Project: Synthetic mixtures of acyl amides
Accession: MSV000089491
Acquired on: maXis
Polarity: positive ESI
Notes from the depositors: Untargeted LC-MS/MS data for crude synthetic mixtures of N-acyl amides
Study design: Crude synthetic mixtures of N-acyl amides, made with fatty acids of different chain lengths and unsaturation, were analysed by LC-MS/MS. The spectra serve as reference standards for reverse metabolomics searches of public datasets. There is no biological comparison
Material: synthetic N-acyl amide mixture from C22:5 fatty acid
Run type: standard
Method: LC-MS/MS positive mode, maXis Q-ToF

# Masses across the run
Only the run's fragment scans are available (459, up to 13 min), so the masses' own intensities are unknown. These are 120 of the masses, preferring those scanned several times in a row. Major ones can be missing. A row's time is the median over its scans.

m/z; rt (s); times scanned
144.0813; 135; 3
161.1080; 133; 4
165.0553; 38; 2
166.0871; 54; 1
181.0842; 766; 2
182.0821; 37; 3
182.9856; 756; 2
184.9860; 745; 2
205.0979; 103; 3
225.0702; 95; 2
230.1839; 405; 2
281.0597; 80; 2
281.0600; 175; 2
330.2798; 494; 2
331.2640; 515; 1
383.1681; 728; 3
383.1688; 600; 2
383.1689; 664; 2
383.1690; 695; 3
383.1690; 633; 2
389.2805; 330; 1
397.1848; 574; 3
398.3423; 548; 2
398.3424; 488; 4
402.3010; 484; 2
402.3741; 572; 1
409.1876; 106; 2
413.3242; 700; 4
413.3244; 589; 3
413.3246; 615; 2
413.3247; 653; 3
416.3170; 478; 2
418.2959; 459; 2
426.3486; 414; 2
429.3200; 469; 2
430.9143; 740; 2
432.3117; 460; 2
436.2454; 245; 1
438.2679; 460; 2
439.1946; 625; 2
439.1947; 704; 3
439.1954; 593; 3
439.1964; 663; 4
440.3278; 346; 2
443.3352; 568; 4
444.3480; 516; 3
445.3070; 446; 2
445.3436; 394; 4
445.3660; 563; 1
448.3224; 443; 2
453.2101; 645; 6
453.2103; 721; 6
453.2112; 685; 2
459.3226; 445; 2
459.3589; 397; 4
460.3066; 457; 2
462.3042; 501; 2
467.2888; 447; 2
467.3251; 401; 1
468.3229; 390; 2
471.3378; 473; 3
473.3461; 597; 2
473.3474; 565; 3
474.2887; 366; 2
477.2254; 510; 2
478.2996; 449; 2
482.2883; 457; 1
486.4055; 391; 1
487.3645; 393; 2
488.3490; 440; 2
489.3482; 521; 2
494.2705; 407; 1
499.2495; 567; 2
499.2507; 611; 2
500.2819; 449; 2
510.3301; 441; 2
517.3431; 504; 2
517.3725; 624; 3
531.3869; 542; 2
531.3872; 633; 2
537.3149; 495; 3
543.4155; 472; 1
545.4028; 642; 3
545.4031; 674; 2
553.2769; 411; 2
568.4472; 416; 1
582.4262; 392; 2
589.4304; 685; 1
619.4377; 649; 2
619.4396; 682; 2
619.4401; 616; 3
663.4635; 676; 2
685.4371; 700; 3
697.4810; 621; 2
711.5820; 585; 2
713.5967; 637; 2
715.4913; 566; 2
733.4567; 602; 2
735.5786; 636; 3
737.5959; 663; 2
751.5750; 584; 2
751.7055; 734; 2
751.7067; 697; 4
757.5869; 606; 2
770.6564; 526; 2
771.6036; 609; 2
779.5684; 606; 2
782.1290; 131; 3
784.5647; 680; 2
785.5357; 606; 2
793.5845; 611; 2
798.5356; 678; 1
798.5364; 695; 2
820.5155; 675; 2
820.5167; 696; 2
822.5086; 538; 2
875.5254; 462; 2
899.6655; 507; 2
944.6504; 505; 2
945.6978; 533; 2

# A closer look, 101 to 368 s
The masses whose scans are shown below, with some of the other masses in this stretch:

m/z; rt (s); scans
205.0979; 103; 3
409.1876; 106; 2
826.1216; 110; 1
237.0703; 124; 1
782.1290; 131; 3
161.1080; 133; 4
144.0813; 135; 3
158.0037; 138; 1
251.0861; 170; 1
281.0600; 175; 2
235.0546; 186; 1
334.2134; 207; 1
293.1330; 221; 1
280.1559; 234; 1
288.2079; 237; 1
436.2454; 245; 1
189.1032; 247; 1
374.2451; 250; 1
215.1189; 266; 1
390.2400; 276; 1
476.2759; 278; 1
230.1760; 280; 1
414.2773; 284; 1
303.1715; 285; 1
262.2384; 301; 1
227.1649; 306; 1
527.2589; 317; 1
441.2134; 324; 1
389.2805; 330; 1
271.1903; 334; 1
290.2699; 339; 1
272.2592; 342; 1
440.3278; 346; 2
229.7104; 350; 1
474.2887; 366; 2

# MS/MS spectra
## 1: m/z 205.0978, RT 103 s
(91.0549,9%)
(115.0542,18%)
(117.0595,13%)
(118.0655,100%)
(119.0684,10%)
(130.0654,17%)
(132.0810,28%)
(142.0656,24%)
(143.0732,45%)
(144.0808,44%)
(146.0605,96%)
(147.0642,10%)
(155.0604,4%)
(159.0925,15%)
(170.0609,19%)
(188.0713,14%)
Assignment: Putatively Tryptophan (C11H12N2O2, [M+H]+): [nH]1cc(CC(N)C(=O)O)c2ccccc12. Class: Organoheterocyclic compounds / Indoles and derivatives.
Peaks: 188.0713 = C11H10NO2+ loss of NH3 | 170.0609 = C11H8NO+ loss of H2O + NH3 | 159.0925 = C10H11N2+ tryptophan immonium | 146.0605 = C9H8NO+ loss of C2H5NO | 144.0808 = C10H10N+ loss of CH3NO2 | 143.0732 = C10H9N+• | 142.0656 = C10H8N+ loss of CH5NO2 | 132.0810 = C9H10N+ (*Cc1c[nH]c2ccccc12) | 130.0654 = C9H8N+ indolylmethyl (quinolinium) | 118.0655 = C8H8N+ (*c1c[nH]c2ccccc12) | 115.0542 = C9H7+ loss of C2H6N2O2 | 91.0549 = C7H7+

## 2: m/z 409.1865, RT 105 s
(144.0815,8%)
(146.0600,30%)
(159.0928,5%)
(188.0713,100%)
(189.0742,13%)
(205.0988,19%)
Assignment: Appears at about the same time as scan 1, and together they fit one molecule, C11H12N2O2, as [M+H]+ there and [2M+H]+ here. That would make the ion C22H25N4O4+.
Peaks: 205.0988 = C11H13N2O2+ | 188.0713 = C11H10NO2+ | 159.0928 = C10H11N2+ | 146.0600 = C9H8NO+ | 144.0815 = C10H10N+

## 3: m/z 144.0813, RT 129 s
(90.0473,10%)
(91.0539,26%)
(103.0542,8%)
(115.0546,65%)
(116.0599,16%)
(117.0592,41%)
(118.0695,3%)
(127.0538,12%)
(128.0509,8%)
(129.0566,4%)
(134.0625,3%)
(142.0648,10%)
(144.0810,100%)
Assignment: Ion formula C10H10N+; adduct and structure open. (p = 1.00). Likely class: Indoles and derivatives.
Peaks: 144.0810 = precursor | 128.0509 = C9H6N+ loss of CH4 | 127.0538 = C10H7+ loss of NH3 | 115.0546 = C9H7+ loss of CH3N | 103.0542 = C8H7+ loss of C2H3N | 91.0539 = C7H7+ loss of C3H3N | 90.0473 = C7H6+•

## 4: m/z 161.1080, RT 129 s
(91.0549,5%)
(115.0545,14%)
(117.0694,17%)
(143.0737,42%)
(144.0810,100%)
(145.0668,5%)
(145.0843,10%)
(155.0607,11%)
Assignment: [M+H]+ of C10H12N2, probably Tryptamine, NCCc1c[nH]c2ccccc12. (p = 0.83). Likely class: Indoles and derivatives.
Structure candidates for C10H12N2 [M+H]+, most likely first: Tryptamine, NCCc1c[nH]c2ccccc12: 0.83 | other: 0.17
Peaks: 144.0810 = C10H10N+ loss of NH3 | 143.0737 = C10H9N+• | 117.0694 = C9H9+ loss of CH4N2 | 115.0545 = C9H7+ loss of CH6N2 | 91.0549 = C7H7+ loss of C3H6N2

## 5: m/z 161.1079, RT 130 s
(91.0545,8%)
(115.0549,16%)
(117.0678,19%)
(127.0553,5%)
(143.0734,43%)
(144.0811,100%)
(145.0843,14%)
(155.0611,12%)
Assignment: [M+H]+ of C10H12N2, probably Tryptamine, NCCc1c[nH]c2ccccc12. (p = 0.83). Likely class: Indoles and derivatives.
Structure candidates for C10H12N2 [M+H]+, most likely first: Tryptamine, NCCc1c[nH]c2ccccc12: 0.83 | other: 0.17
Peaks: 144.0811 = C10H10N+ loss of NH3 | 143.0734 = C10H9N+• | 115.0549 = C9H7+ loss of CH6N2 | 91.0545 = C7H7+ loss of C3H6N2

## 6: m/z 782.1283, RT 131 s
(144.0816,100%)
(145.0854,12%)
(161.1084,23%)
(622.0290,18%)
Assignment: Small ions: 161.1084 C10H13N2+, 144.0816 C10H10N+.

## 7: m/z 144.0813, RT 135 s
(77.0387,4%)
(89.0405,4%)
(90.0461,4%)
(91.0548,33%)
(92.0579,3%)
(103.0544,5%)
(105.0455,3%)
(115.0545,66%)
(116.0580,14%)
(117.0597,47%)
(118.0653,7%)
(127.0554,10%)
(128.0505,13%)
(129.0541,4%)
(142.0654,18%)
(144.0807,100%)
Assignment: Appears at about the same time as scan 4, and the two masses fit one molecule, C10H12N2, as [M+H]+ there and [M+H-NH3]+ here. The ion is then C10H10N+.
Peaks: 144.0807 = precursor | 128.0505 = C9H6N+ loss of CH4 | 127.0554 = C10H7+ loss of NH3 | 115.0545 = C9H7+ loss of CH3N | 103.0544 = C8H7+ loss of C2H3N | 91.0548 = C7H7+ loss of C3H3N | 77.0387 = C6H5+ loss of C4H5N

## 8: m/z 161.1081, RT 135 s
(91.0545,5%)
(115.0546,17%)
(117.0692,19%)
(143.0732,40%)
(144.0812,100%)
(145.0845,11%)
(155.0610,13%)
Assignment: [M+H]+ of C10H12N2, probably Tryptamine, NCCc1c[nH]c2ccccc12. (p = 0.83). Likely class: Indoles and derivatives.
Structure candidates for C10H12N2 [M+H]+, most likely first: Tryptamine, NCCc1c[nH]c2ccccc12: 0.83 | other: 0.17
Peaks: 144.0812 = C10H10N+ loss of NH3 | 143.0732 = C10H9N+• | 115.0546 = C9H7+ loss of CH6N2 | 91.0545 = C7H7+ loss of C3H6N2

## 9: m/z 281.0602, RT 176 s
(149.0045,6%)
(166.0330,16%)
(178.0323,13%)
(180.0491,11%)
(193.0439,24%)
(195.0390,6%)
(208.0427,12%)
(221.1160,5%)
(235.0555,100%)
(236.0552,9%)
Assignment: Likely formula C12H12N2O4S ([M+H]+, ion C12H13N2O4S+).

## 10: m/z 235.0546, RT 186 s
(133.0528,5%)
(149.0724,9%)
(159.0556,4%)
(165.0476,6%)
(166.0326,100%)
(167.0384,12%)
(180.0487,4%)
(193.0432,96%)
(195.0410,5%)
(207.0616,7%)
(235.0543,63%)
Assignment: Ion formula C11H11N2O2S+; adduct and structure open. (p = 0.96).
Peaks: 235.0543 = precursor | 193.0432 = C9H9N2OS+ loss of C2H2O | 180.0487 = C9H10NOS+ loss of C2HNO | 166.0326 = C8H8NOS+ loss of C3H3NO | 159.0556 = C9H7N2O+ loss of C2H4OS | 149.0724 = C8H9N2O+ loss of C3H2OS

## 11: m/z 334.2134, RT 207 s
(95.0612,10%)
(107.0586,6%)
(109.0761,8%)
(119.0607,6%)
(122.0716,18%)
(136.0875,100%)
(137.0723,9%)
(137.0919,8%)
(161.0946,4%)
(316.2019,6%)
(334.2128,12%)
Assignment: Best ion formula, uncertain: C18H28N3O3+. This ion alone may not settle the call. (p = 0.55).
Peaks: 334.2128 = precursor | 316.2019 = C18H26N3O2+ loss of H2O | 137.0723 = C7H9N2O+ | 136.0875 = C7H10N3+ | 122.0716 = C6H8N3+ | 119.0607 = C7H7N2+ | 109.0761 = C6H9N2+ | 95.0612 = C5H7N2+

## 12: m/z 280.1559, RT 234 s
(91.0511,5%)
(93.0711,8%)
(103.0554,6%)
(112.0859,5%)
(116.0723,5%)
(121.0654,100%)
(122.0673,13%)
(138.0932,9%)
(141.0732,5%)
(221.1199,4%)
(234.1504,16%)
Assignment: Losses from the precursor: CH2O2 to 234.1504. Small ions: 121.0654 C8H9O+.

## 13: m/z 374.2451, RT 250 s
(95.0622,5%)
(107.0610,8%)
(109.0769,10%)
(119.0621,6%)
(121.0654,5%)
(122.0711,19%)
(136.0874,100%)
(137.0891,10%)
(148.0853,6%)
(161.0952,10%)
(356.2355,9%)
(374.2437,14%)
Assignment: Small ions: 136.0874 C7H10N3+, 109.0769 C6H9N2+, 107.0610 C6H7N2+. Formula candidates: C21H32N3O3+, score 0.20.

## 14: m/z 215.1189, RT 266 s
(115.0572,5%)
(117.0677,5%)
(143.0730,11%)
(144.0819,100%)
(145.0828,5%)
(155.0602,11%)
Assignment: Likely formula C13H14N2O ([M+H]+, ion C13H15N2O+). (p = 0.98). Likely class: Indoles and derivatives.
Structure candidates for C13H14N2O [M+H]+, most likely first: C3 1 N-Acyl Tryptamine, C=CC(=O)NCCc1c[nH]c2ccccc12: 0.13 | other: 0.87
Peaks: 155.0602 = C10H7N2+ loss of C3H8O | 144.0819 = C10H10N+ loss of C3H5NO | 143.0730 = C10H9N+•

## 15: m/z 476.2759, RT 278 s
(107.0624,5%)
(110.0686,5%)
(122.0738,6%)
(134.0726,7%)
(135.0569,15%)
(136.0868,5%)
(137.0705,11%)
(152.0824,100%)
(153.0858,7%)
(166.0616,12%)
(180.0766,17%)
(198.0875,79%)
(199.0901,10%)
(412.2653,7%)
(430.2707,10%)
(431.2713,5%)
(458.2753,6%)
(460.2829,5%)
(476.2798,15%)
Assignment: Best ion formula, uncertain: C25H38N3O6+. (p = 0.69).
Peaks: 476.2798 = precursor | 430.2707 = C24H36N3O4+ loss of CH2O2 | 198.0875 = C8H12N3O3+ | 180.0766 = C8H10N3O2+ | 166.0616 = C7H8N3O2+ | 152.0824 = C7H10N3O+ | 137.0705 = C7H9N2O+ | 136.0868 = C7H10N3+ | 134.0726 = C7H8N3+

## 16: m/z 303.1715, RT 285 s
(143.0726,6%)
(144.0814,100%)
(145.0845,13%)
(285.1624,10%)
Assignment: Likely formula C17H22N2O3 ([M+H]+, ion C17H23N2O3+). (p = 0.85). Likely class: Indoles and derivatives.
Structure candidates for C17H22N2O3 [M+H]+, most likely first: O=C(O)CCCCCC(=O)NCCc1c[nH]c2ccccc12 (in silico): 0.19 | other: 0.81
Peaks: 144.0814 = C10H10N+

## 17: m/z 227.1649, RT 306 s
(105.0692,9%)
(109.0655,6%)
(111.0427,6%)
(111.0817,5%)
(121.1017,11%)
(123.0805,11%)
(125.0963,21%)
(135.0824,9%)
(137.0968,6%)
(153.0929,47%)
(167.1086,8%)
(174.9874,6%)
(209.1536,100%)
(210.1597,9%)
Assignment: Likely formula C13H22O3 ([M+H]+, ion C13H23O3+). (p = 0.96).
Peaks: 209.1536 = C13H21O2+ loss of H2O | 137.0968 = C9H13O+ loss of C4H10O2 | 125.0963 = C8H13O+ | 123.0805 = C8H11O+ | 121.1017 = C9H13+ | 111.0817 = C7H11O+ | 109.0655 = C7H9O+

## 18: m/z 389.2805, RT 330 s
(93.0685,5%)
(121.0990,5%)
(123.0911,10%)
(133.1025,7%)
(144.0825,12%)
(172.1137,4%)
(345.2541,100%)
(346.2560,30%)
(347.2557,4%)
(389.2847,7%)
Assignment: Best ion formula, uncertain: C23H37N2O3+. (p = 0.56).
Peaks: 389.2847 = precursor | 345.2541 = C21H33N2O2+ loss of C2H4O | 133.1025 = C10H13+ | 123.0911 = C7H11N2+

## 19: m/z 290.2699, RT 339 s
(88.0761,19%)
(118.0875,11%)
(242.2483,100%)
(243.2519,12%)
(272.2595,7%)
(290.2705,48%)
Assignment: Likely formula C16H35NO3 ([M+H]+, ion C16H36NO3+). (p = 0.81). Likely class: Organonitrogen compounds.
Structure candidates for C16H35NO3 [M+H]+, most likely first: N,N-bis(2-hydroxyethyl)dodecan-1-amine oxide, CCCCCCCCCCCC[N+]([O-])(CCO)CCO: 0.46 | other: 0.54
Peaks: 290.2705 = precursor | 272.2595 = C16H34NO2+ loss of H2O | 242.2483 = C15H32NO+ loss of CH4O2 | 118.0875 = C5H12NO2+ | 88.0761 = C4H10NO+

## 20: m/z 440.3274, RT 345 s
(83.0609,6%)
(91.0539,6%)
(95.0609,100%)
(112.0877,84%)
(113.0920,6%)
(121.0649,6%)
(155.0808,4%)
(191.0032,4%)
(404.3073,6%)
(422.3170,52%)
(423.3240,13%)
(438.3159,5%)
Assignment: Ion formula C27H42N3O2+; adduct and structure open. (p = 0.99).
Structure candidates for C27H41N3O2 [M+H]+, most likely first: CC(C(=O)NCCc1cnc[nH]1)C1CCC2C3CC=C4CC(O)CCC4(C)C3CCC12C (in silico): 0.10 | other: 0.90
Peaks: 422.3170 = C27H40N3O+ loss of H2O | 404.3073 = C27H38N3+ loss of 2 H2O | 121.0649 = C8H9O+ | 112.0877 = C5H10N3+ | 95.0609 = C5H7N2+ | 91.0539 = C7H7+ | 83.0609 = C4H7N2+

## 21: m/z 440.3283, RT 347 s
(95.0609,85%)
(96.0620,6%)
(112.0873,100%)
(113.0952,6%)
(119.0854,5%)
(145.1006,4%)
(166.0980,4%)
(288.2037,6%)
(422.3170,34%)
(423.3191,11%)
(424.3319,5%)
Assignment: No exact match. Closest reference: FA 20:4 amide of histamine ([M+H]+ 398.3166), shifted by +42.0106 (+C2H2O). (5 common, 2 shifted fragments) Ion C27H42N3O2+, neutral C27H41N3O2. The scaffold is a hypothesis.
Peaks: 422.3170 = C27H40N3O+ loss of H2O | 119.0854 = C9H11+ | 112.0873 = C5H10N3+ | 95.0609 = C5H7N2+

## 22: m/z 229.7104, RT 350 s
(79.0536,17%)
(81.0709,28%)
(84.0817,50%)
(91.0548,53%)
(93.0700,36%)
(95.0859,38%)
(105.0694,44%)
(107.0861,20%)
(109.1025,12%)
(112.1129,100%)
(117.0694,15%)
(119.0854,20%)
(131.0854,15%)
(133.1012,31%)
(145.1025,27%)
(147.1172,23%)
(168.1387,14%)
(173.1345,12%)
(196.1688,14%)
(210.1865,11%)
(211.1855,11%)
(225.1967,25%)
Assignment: Unassigned.

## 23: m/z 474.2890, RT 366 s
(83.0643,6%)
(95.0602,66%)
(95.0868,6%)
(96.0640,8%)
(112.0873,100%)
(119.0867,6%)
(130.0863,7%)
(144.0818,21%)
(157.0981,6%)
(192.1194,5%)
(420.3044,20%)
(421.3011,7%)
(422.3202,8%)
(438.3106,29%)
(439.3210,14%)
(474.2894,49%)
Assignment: Small ions: 157.0981 C7H13N2O2+, 144.0818 C10H10N+, 130.0863 C6H12NO2+, 112.0873 C5H10N3+, 95.0602 C5H7N2+.

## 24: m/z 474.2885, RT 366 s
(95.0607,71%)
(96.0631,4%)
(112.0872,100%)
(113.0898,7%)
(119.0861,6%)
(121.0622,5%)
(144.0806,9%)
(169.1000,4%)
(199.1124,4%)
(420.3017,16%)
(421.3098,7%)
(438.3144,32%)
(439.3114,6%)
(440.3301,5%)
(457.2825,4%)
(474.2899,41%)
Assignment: Small ions: 119.0861 C9H11+, 112.0872 C5H10N3+, 95.0607 C5H7N2+. Formula candidates: C27H41ClN3O2+, score 0.16.

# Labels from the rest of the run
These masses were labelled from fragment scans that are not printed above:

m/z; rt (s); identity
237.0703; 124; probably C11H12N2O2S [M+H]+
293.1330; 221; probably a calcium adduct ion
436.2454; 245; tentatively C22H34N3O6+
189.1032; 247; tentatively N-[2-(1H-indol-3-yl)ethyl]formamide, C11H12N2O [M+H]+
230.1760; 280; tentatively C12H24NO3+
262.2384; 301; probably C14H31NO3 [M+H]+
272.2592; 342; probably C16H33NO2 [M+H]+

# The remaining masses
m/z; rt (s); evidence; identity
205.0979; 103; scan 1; putatively Tryptophan, C11H12N2O2 [M+H]+
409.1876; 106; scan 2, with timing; probably [2M+H]+ of the molecule that gives 205.0979 (putatively Tryptophan)
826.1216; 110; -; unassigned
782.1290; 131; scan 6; unassigned
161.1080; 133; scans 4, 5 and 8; likely Tryptamine, C10H12N2 [M+H]+
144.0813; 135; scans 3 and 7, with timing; probably [M+H-NH3]+ of the molecule that gives 161.1080 (likely Tryptamine)
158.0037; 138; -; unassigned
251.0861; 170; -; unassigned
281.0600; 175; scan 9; probably C12H12N2O4S [M+H]+
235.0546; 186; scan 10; C11H11N2O2S+
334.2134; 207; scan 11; tentatively C18H28N3O3+
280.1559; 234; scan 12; unassigned
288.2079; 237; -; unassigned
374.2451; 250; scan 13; unassigned
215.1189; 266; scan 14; probably C13H14N2O [M+H]+
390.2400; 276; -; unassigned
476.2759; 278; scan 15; tentatively C25H38N3O6+
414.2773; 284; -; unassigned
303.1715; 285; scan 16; probably C17H22N2O3 [M+H]+
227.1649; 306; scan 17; probably C13H22O3 [M+H]+
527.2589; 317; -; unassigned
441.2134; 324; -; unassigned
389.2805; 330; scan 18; tentatively C23H37N2O3+
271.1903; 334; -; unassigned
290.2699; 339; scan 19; probably C16H35NO3 [M+H]+
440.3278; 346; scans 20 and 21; probably C27H41N3O2 [M+H]+
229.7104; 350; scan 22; unassigned
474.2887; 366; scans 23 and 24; unassigned

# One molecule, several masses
- At 103 s, 2 masses probably come from one molecule, putatively Tryptophan (C11H12N2O2): 205.0979 [M+H]+ and 409.1876 [2M+H]+.
- At 133 s, 2 masses probably come from one molecule, likely Tryptamine (C10H12N2): 161.1080 [M+H]+ and 144.0813 [M+H-NH3]+.